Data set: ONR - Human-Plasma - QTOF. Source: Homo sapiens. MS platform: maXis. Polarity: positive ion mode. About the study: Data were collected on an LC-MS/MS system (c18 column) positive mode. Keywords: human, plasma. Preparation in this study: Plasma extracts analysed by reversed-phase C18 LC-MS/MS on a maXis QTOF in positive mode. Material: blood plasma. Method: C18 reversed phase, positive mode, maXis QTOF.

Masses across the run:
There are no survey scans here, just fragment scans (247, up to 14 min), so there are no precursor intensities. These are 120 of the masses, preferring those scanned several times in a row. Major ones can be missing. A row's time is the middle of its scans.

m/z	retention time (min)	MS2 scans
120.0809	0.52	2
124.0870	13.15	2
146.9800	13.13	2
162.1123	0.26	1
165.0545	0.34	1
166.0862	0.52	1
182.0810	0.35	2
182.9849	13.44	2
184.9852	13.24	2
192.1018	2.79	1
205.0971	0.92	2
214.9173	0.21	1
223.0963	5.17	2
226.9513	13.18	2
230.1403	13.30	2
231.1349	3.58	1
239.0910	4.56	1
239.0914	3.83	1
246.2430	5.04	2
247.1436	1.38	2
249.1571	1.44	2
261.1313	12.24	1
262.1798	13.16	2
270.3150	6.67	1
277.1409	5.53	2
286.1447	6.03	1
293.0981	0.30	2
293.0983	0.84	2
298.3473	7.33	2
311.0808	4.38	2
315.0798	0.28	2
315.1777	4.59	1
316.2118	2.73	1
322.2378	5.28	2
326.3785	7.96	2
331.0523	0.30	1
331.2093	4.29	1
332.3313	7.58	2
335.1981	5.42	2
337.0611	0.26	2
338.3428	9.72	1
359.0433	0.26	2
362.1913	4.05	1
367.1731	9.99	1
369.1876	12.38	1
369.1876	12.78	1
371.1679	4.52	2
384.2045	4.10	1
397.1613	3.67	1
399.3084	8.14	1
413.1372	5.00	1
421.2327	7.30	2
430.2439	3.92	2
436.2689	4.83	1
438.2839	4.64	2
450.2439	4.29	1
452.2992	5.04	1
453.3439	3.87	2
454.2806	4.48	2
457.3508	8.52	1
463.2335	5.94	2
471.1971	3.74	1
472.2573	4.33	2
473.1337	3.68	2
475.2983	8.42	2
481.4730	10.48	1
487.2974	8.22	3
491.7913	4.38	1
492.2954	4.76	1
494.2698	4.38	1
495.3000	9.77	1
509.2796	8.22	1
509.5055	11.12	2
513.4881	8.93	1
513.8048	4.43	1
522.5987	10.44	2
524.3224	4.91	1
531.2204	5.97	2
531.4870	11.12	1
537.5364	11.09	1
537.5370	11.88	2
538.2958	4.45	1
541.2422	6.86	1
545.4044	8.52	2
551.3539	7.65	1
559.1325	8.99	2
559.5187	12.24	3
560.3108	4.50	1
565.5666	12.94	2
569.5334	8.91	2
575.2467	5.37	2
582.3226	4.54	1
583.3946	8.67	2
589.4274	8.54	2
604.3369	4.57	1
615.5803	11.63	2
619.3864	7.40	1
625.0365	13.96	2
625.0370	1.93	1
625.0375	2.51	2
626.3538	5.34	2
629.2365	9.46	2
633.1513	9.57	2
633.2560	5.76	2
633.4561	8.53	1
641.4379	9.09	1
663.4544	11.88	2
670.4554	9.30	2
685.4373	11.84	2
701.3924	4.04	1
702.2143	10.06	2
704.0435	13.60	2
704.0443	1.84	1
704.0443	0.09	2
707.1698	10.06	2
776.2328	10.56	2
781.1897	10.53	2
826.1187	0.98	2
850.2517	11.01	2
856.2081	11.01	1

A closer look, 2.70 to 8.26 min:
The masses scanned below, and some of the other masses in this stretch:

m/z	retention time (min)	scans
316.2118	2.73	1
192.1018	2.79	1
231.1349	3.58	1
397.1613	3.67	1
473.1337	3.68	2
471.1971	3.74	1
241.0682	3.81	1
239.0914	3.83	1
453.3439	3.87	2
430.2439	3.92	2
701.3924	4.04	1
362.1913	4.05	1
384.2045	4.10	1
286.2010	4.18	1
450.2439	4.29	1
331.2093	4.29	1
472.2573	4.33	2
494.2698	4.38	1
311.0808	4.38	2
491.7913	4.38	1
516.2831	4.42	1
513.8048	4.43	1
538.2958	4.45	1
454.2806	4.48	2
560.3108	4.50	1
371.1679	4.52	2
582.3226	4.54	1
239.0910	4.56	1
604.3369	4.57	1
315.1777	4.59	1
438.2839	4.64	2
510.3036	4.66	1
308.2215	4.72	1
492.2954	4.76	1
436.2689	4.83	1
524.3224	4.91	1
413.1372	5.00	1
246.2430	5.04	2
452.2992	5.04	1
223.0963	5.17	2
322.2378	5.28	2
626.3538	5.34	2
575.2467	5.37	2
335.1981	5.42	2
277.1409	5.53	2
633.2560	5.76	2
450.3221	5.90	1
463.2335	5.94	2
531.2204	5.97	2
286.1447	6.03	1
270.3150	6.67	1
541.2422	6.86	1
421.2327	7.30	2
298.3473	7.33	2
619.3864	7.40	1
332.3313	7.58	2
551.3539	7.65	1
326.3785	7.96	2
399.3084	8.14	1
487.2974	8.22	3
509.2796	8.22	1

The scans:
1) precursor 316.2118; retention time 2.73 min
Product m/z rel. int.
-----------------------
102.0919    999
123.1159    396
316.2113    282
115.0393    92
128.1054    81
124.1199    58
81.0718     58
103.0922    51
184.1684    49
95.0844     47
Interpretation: Best ion formula, uncertain: C16H30NO5+. The call may need more than this one scan. Confidence 0.80.
Annotated peaks: 102.0919 C5H12NO+; 115.0393 C5H7O3+; 123.1159 C9H15+; 316.2113 C16H30NO5+ precursor

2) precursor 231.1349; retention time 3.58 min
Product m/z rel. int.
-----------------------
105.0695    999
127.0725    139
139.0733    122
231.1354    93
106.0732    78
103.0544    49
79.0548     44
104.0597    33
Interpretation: [M+H]+ of C11H14N6; best candidate, uncertain: 2-N-[(2-methylphenyl)methyl]-1,3,5-triazine-2,4,6-triamine, Cc1ccccc1CNc1nc(N)nc(N)n1. Confidence 0.50. Likely class: Benzene and substituted derivatives.
Annotated peaks: 79.0548 C6H7+; 231.1354 C11H15N6+ precursor
Ranked candidates for C11H14N6 [M+H]+: 2-N-[(2-methylphenyl)methyl]-1,3,5-triazine-2,4,6-triamine, Cc1ccccc1CNc1nc(N)nc(N)n1: 50%; 2-N-[(4-methylphenyl)methyl]-1,3,5-triazine-2,4,6-triamine, Cc1ccc(CNc2nc(N)nc(N)n2)cc1: 4%; none of these: 46%

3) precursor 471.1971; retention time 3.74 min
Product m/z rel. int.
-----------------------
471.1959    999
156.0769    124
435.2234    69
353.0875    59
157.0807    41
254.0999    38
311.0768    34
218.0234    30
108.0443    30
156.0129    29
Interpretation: Fragments with one fitting formula: 156.0769 C6H10N3O2+, 108.0443 C6H6NO+.

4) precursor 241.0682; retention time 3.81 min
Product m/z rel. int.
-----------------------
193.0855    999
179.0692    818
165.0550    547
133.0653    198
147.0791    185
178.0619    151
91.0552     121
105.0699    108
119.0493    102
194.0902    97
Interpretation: Unassigned.

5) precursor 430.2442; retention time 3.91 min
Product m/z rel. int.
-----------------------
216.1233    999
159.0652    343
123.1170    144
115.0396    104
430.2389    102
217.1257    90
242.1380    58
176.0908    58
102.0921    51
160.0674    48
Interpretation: Likely COC(=O)CCC(=O)OCCN1C(C)(C)CC(OC(=O)CCC(=O)OC)CC1(C)C (C21H35NO8, [M+H]+). Confidence 0.78. Likely class: Carboxylic acids and derivatives.
Annotated peaks: 102.0921 C5H12NO+; 115.0396 C5H7O3+ from *C(=O)CCC(=O)OC; 123.1170 C9H15+; 159.0652 C7H11O4+ from *CCOC(=O)CCC(=O)OC; 176.0908 C7H14NO4+; 216.1233 C10H18NO4+; 242.1380 C12H20NO4+; 430.2389 C21H36NO8+ precursor
Ranked candidates for C21H35NO8 [M+H]+: COC(=O)CCC(=O)OCCN1C(C)(C)CC(OC(=O)CCC(=O)OC)CC1(C)C: 78%; none of these: 22%

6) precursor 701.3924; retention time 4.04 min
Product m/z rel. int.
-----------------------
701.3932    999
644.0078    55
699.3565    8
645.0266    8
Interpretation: Composition C30H62NaO16+; not identified further. Another ion of the same compound would help confirm this.

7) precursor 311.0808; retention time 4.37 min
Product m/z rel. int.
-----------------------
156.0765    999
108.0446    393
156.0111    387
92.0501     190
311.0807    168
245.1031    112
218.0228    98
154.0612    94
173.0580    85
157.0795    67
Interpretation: Likely Sulfadimethoxine, COc1cc(NS(=O)(=O)c2ccc(N)cc2)nc(OC)n1 (C12H14N4O4S, [M+H]+). Confidence 0.79. Likely class: Benzene and substituted derivatives.
Annotated peaks: 92.0501 C6H6N+ from *c1ccc(N)cc1; 108.0446 C6H6NO+; 154.0612 C6H8N3O2+ from *Nc1cc(OC)nc(OC)n1; 156.0111 C6H6NO2S+ from *S(=O)(=O)c1ccc(N)cc1; 156.0765 C6H10N3O2+ from *Nc1cc(OC)nc(OC)n1; 218.0228 C6H8N3O4S+ from *S(=O)(=O)Nc1cc(OC)nc(OC)n1; 245.1031 C12H13N4O2+ (H2O2S lost); 311.0807 C12H15N4O4S+ precursor
Ranked candidates for C12H14N4O4S [M+H]+: Sulfadimethoxine, COc1cc(NS(=O)(=O)c2ccc(N)cc2)nc(OC)n1: 79%; sulphamoprine, COc1cc(OC)nc(NS(=O)(=O)c2ccc(N)cc2)n1: 9%; Sulfadoxine, COc1ncnc(NS(=O)(=O)c2ccc(N)cc2)c1OC: 5%; none of these: 7%

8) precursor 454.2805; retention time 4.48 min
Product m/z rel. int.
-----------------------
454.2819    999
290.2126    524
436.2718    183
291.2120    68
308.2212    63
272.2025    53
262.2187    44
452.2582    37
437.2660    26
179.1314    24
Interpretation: Composition C24H40NO7+; not identified further. A better scan would help confirm this. Confidence 0.90.
Annotated peaks: 290.2126 C18H28NO2+; 291.2120 C22H27+; 308.2212 C18H30NO3+; 454.2819 C24H40NO7+ precursor

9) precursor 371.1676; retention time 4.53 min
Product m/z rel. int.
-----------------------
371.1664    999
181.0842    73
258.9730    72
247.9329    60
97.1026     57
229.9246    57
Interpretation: Best ion formula, uncertain: C16H28NaO8+.

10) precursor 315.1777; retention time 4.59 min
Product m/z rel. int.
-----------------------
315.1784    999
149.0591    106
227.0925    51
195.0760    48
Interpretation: Best ion formula, uncertain: C14H28NaO6+. Confidence 0.54.
Annotated peaks: 149.0591 C9H9O2+; 315.1784 C14H28NaO6+ precursor
Ranked candidates for C14H28O6 [M+Na]+: Octyl beta-D-glucopyranoside, CCCCCCCCOC1OC(CO)C(O)C(O)C1O: 11%; none of these: 89%

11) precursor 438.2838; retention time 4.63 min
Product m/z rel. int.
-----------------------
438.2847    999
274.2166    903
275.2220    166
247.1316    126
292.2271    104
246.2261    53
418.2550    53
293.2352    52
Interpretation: Best ion formula, uncertain: C24H40NO6+. Confidence 0.57.
Annotated peaks: 274.2166 C18H28NO+; 292.2271 C18H30NO2+; 438.2847 C24H40NO6+ precursor

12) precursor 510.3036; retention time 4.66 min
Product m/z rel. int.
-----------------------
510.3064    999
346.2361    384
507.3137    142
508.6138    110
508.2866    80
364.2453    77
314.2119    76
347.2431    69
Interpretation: Best ion formula, uncertain: C27H44NO8+. Confidence 0.71.
Annotated peaks: 314.2119 C20H28NO2+; 347.2431 C18H35O6+; 510.3064 C27H44NO8+ precursor

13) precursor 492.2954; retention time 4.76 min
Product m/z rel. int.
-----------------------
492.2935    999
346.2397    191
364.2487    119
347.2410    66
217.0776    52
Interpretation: Best ion formula, uncertain: C27H42NO7+. Another ion of the same compound would help confirm this.

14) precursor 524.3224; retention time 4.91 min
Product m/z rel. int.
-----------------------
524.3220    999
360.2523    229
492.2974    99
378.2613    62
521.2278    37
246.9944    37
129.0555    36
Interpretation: Likely formula C28H45NO8 ([M+H]+, ion C28H46NO8+). Confidence 0.75.
Annotated peaks: 129.0555 C6H9O3+; 360.2523 C22H34NO3+; 492.2974 C27H42NO7+ (CH4O lost); 524.3220 C28H46NO8+ precursor

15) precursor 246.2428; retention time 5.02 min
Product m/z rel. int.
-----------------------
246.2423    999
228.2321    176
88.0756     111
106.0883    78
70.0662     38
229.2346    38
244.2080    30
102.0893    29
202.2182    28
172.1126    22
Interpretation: Composition C14H32NO2+; not identified further. A better scan would help confirm this.

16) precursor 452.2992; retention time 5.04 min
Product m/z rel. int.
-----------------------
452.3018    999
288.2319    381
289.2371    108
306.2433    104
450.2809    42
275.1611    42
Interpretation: Ranked ion formulas (unconfirmed): C25H42NO6+, score 0.16.

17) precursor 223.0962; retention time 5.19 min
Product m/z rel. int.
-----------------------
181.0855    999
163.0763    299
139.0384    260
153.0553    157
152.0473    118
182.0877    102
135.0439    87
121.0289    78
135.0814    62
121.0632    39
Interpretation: Composition C12H15O4+; not identified further. Confidence 1.00. Likely class: Fatty Acyls.
Annotated peaks: 121.0289 C7H5O2+; 135.0439 C8H7O2+ (C4H8O2 lost); 135.0814 C9H11O+ (C3H4O3 lost); 139.0384 C7H7O3+ (C5H8O lost); 152.0473 C8H8O3+•; 153.0553 C8H9O3+ (C4H6O lost); 163.0763 C10H11O2+ (C2H4O2 lost); 181.0855 C10H13O3+ (C2H2O lost)

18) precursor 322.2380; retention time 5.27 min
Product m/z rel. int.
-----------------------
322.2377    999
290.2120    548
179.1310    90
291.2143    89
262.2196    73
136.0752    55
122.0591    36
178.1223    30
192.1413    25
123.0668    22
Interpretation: [M+H]+ of C19H31NO3; a weak lead is methyl 12-(5-hydroxy-6-methyl-2-pyridinyl)dodecanoate, COC(=O)CCCCCCCCCCCc1ccc(O)c(C)n1 or something close to it. Confidence 0.51.
Annotated peaks: 136.0752 C8H10NO+; 178.1223 C11H16NO+; 179.1310 C11H17NO+•; 290.2120 C18H28NO2+ (CH4O lost); 322.2377 C19H32NO3+ precursor
Ranked candidates for C19H31NO3 [M+H]+: methyl 12-(5-hydroxy-6-methyl-2-pyridinyl)dodecanoate, COC(=O)CCCCCCCCCCCc1ccc(O)c(C)n1: 27%; none of these: 73%

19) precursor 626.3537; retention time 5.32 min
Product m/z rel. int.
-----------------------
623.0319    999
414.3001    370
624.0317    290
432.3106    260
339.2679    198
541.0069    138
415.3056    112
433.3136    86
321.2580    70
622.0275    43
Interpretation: Likely formula C32H51NO11 ([M+H]+, ion C32H52NO11+). Much of the strong signal is not assigned to this ion.

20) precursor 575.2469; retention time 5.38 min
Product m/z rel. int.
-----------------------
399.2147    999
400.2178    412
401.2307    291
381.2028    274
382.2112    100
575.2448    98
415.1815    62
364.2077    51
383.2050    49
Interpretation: Likely formula C28H40O11 ([M+Na]+, ion C28H40NaO11+). Confidence 0.77.
Annotated peaks: 381.2028 C22H30NaO4+; 382.2112 C22H31NaO4+•; 399.2147 C22H32NaO5+; 401.2307 C22H34NaO5+; 575.2448 C28H40NaO11+ precursor

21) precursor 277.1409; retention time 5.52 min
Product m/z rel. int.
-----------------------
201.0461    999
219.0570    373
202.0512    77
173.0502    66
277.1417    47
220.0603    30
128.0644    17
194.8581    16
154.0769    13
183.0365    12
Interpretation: Composition C14H22NaO4+; not identified further. Another ion of the same compound would help confirm this. Much of the strong signal is not assigned to this ion.

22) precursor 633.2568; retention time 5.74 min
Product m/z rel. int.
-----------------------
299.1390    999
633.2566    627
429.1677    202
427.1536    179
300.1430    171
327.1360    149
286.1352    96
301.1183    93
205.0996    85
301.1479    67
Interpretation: Best ion formula, uncertain: C33H37N4O9+. Confidence 0.66.
Annotated peaks: 299.1390 C17H19N2O3+; 301.1183 C16H17N2O4+; 327.1360 C21H17N3O+•; 427.1536 C27H23O5+; 429.1677 C25H23N3O4+•; 633.2566 C33H37N4O9+ precursor

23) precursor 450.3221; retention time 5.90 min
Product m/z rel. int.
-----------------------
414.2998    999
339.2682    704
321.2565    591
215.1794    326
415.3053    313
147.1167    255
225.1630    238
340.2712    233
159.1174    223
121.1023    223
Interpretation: Likely Glycoursodeoxycholic acid, CC(CCC(=O)NCC(=O)O)C1CCC2C3C(O)CC4CC(O)CCC4(C)C3CCC12C (C26H43NO5, [M+H]+). Confidence 0.81. Likely class: Steroids and steroid derivatives.
Annotated peaks: 147.1167 C11H15+; 159.1174 C12H15+; 215.1794 C16H23+; 225.1630 C17H21+; 321.2565 C24H33+; 339.2682 C24H35O+; 414.2998 C26H40NO3+ (2 H2O lost)
Ranked candidates for C26H43NO5 [M+H]+: Glycoursodeoxycholic acid, CC(CCC(=O)NCC(=O)O)C1CCC2C3C(O)CC4CC(O)CCC4(C)C3CCC12C: 81%; glycodeoxycholic acid, CC(CCC(=O)NCC(=O)O)C1CCC2C3CCC4CC(O)CCC4(C)C3CC(O)C12C: 3%; none of these: 16%

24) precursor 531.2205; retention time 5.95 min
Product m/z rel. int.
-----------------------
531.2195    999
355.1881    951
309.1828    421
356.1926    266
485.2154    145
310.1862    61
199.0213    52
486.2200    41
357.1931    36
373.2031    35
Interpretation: Likely formula C26H36O10 ([M+Na]+, ion C26H36NaO10+). Confidence 0.90.
Annotated peaks: 199.0213 C6H8NaO6+; 309.1828 C19H26NaO2+; 355.1881 C20H28NaO4+; 485.2154 C25H34NaO8+ (CH2O2 lost); 531.2195 C26H36NaO10+ precursor

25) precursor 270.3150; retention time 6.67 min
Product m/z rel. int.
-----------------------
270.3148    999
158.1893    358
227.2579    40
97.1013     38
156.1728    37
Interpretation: Best ion formula, uncertain: C18H40N+.

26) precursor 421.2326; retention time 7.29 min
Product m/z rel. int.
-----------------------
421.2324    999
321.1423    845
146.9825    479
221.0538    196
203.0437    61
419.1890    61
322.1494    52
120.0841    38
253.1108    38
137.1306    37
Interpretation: Likely formula C18H39O7P ([M+Na]+, ion C18H39NaO7P+).

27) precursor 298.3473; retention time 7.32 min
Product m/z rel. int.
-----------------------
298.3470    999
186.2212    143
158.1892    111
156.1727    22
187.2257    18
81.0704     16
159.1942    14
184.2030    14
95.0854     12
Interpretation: Composition C20H44N+; not identified further. A better scan would help confirm this.

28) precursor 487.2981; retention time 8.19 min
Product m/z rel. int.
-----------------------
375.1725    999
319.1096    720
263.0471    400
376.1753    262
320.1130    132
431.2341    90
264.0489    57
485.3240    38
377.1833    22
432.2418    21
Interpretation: [M+H]+ of C29H43O4P; best candidate, uncertain: CC(C)(C)c1cc2c(c(C(C)(C)C)c1)OP(=O)(O)Oc1c(cc(C(C)(C)C)cc1C(C)(C)C)C2. Confidence 0.58. Likely class: Organic phosphoric acids and derivatives.
Annotated peaks: 263.0471 C13H12O4P+; 319.1096 C17H20O4P+; 375.1725 C21H28O4P+; 431.2341 C25H36O4P+ (C4H8 lost)
Ranked candidates for C29H43O4P [M+H]+: CC(C)(C)c1cc2c(c(C(C)(C)C)c1)OP(=O)(O)Oc1c(cc(C(C)(C)C)cc1C(C)(C)C)C2: 58%; none of these: 42%

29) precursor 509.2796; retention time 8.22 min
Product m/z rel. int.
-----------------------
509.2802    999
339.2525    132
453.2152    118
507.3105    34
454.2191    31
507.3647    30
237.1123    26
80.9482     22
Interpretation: Comes out with scan 28, and the two masses fit one molecule, C29H43O4P, as [M+H]+ there and [M+Na]+ here. So this ion is probably C29H43NaO4P+.

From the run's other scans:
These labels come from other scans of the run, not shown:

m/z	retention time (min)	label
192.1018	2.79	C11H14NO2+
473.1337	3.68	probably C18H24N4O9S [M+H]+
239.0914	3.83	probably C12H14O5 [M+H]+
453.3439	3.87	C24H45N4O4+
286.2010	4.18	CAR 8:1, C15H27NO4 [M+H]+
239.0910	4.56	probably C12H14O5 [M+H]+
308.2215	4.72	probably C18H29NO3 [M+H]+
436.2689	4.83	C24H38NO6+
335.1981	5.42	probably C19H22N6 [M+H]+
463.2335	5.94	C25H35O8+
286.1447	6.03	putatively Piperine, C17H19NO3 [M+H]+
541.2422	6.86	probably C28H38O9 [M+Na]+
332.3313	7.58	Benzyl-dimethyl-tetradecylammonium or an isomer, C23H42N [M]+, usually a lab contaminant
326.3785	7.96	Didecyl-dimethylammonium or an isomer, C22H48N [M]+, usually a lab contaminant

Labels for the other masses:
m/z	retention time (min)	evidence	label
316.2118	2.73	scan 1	tentatively C16H30NO5+
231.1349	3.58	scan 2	tentatively 2-N-[(2-methylphenyl)methyl]-1,3,5-triazine-2,4,6-triamine, C11H14N6 [M+H]+
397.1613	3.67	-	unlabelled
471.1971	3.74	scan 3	unlabelled
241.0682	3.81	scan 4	unlabelled
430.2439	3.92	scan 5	likely COC(=O)CCC(=O)OCCN1C(C)(C)CC(OC(=O)CCC(=O)OC)CC1(C)C, C21H35NO8 [M+H]+, usually a lab contaminant
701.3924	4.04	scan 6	probably C30H62NaO16+
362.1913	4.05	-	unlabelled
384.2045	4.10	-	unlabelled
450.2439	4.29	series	likely an ethoxylated polymer, in a series 44.026 Da apart in neutral mass
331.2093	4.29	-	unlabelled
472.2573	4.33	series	likely an ethoxylated polymer, in a series 44.026 Da apart in neutral mass
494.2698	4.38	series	likely an ethoxylated polymer, in a series 44.026 Da apart in neutral mass
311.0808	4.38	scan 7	likely Sulfadimethoxine, C12H14N4O4S [M+H]+, often an added standard
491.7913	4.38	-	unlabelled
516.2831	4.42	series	likely an ethoxylated polymer, in a series 44.026 Da apart in neutral mass
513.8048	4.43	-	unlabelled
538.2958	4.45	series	likely an ethoxylated polymer, in a series 44.026 Da apart in neutral mass
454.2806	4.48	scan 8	probably C24H40NO7+
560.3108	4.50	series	likely an ethoxylated polymer, in a series 44.026 Da apart in neutral mass
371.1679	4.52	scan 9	tentatively C16H28NaO8+
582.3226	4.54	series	likely an ethoxylated polymer, in a series 44.026 Da apart in neutral mass
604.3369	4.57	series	likely an ethoxylated polymer, in a series 44.026 Da apart in neutral mass
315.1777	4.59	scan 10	tentatively C14H28NaO6+
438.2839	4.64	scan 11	tentatively C24H40NO6+
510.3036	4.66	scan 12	tentatively C27H44NO8+
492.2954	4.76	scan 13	tentatively C27H42NO7+
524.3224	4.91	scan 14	probably C28H45NO8 [M+H]+
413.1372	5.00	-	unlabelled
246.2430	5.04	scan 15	probably C14H32NO2+
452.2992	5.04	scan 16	unlabelled
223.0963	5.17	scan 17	C12H15O4+
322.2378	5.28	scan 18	tentatively methyl 12-(5-hydroxy-6-methyl-2-pyridinyl)dodecanoate or an isomer, C19H31NO3 [M+H]+
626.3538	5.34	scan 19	probably C32H51NO11 [M+H]+ (the spectrum may be mixed)
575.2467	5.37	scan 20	probably C28H40O11 [M+Na]+
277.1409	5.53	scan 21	probably C14H22NaO4+ (the spectrum may be mixed)
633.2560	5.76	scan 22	tentatively C33H37N4O9+
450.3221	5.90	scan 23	likely Glycoursodeoxycholic acid, C26H43NO5 [M+H]+
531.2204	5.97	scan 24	probably C26H36O10 [M+Na]+
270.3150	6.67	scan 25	tentatively C18H40N+
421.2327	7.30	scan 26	probably C18H39O7P [M+Na]+
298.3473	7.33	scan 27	probably C20H44N+
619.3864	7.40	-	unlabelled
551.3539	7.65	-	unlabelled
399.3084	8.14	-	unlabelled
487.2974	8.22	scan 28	tentatively CC(C)(C)c1cc2c(c(C(C)(C)C)c1)OP(=O)(O)Oc1c(cc(C(C)(C)C)cc1C(C)(C)C)C2, C29H43O4P [M+H]+, usually a lab contaminant
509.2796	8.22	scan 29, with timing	probably [M+Na]+ of the molecule that gives 487.2974 (C29H43O4P), usually a lab contaminant

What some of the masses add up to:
- At 8.22 min, 2 masses probably come from one molecule, tentatively CC(C)(C)c1cc2c(c(C(C)(C)C)c1)OP(=O)(O)Oc1c(cc(C(C)(C)C)cc1C(C)(C)C)C2 (C29H43O4P), usually a lab contaminant: 487.2974 [M+H]+ and 509.2796 [M+Na]+.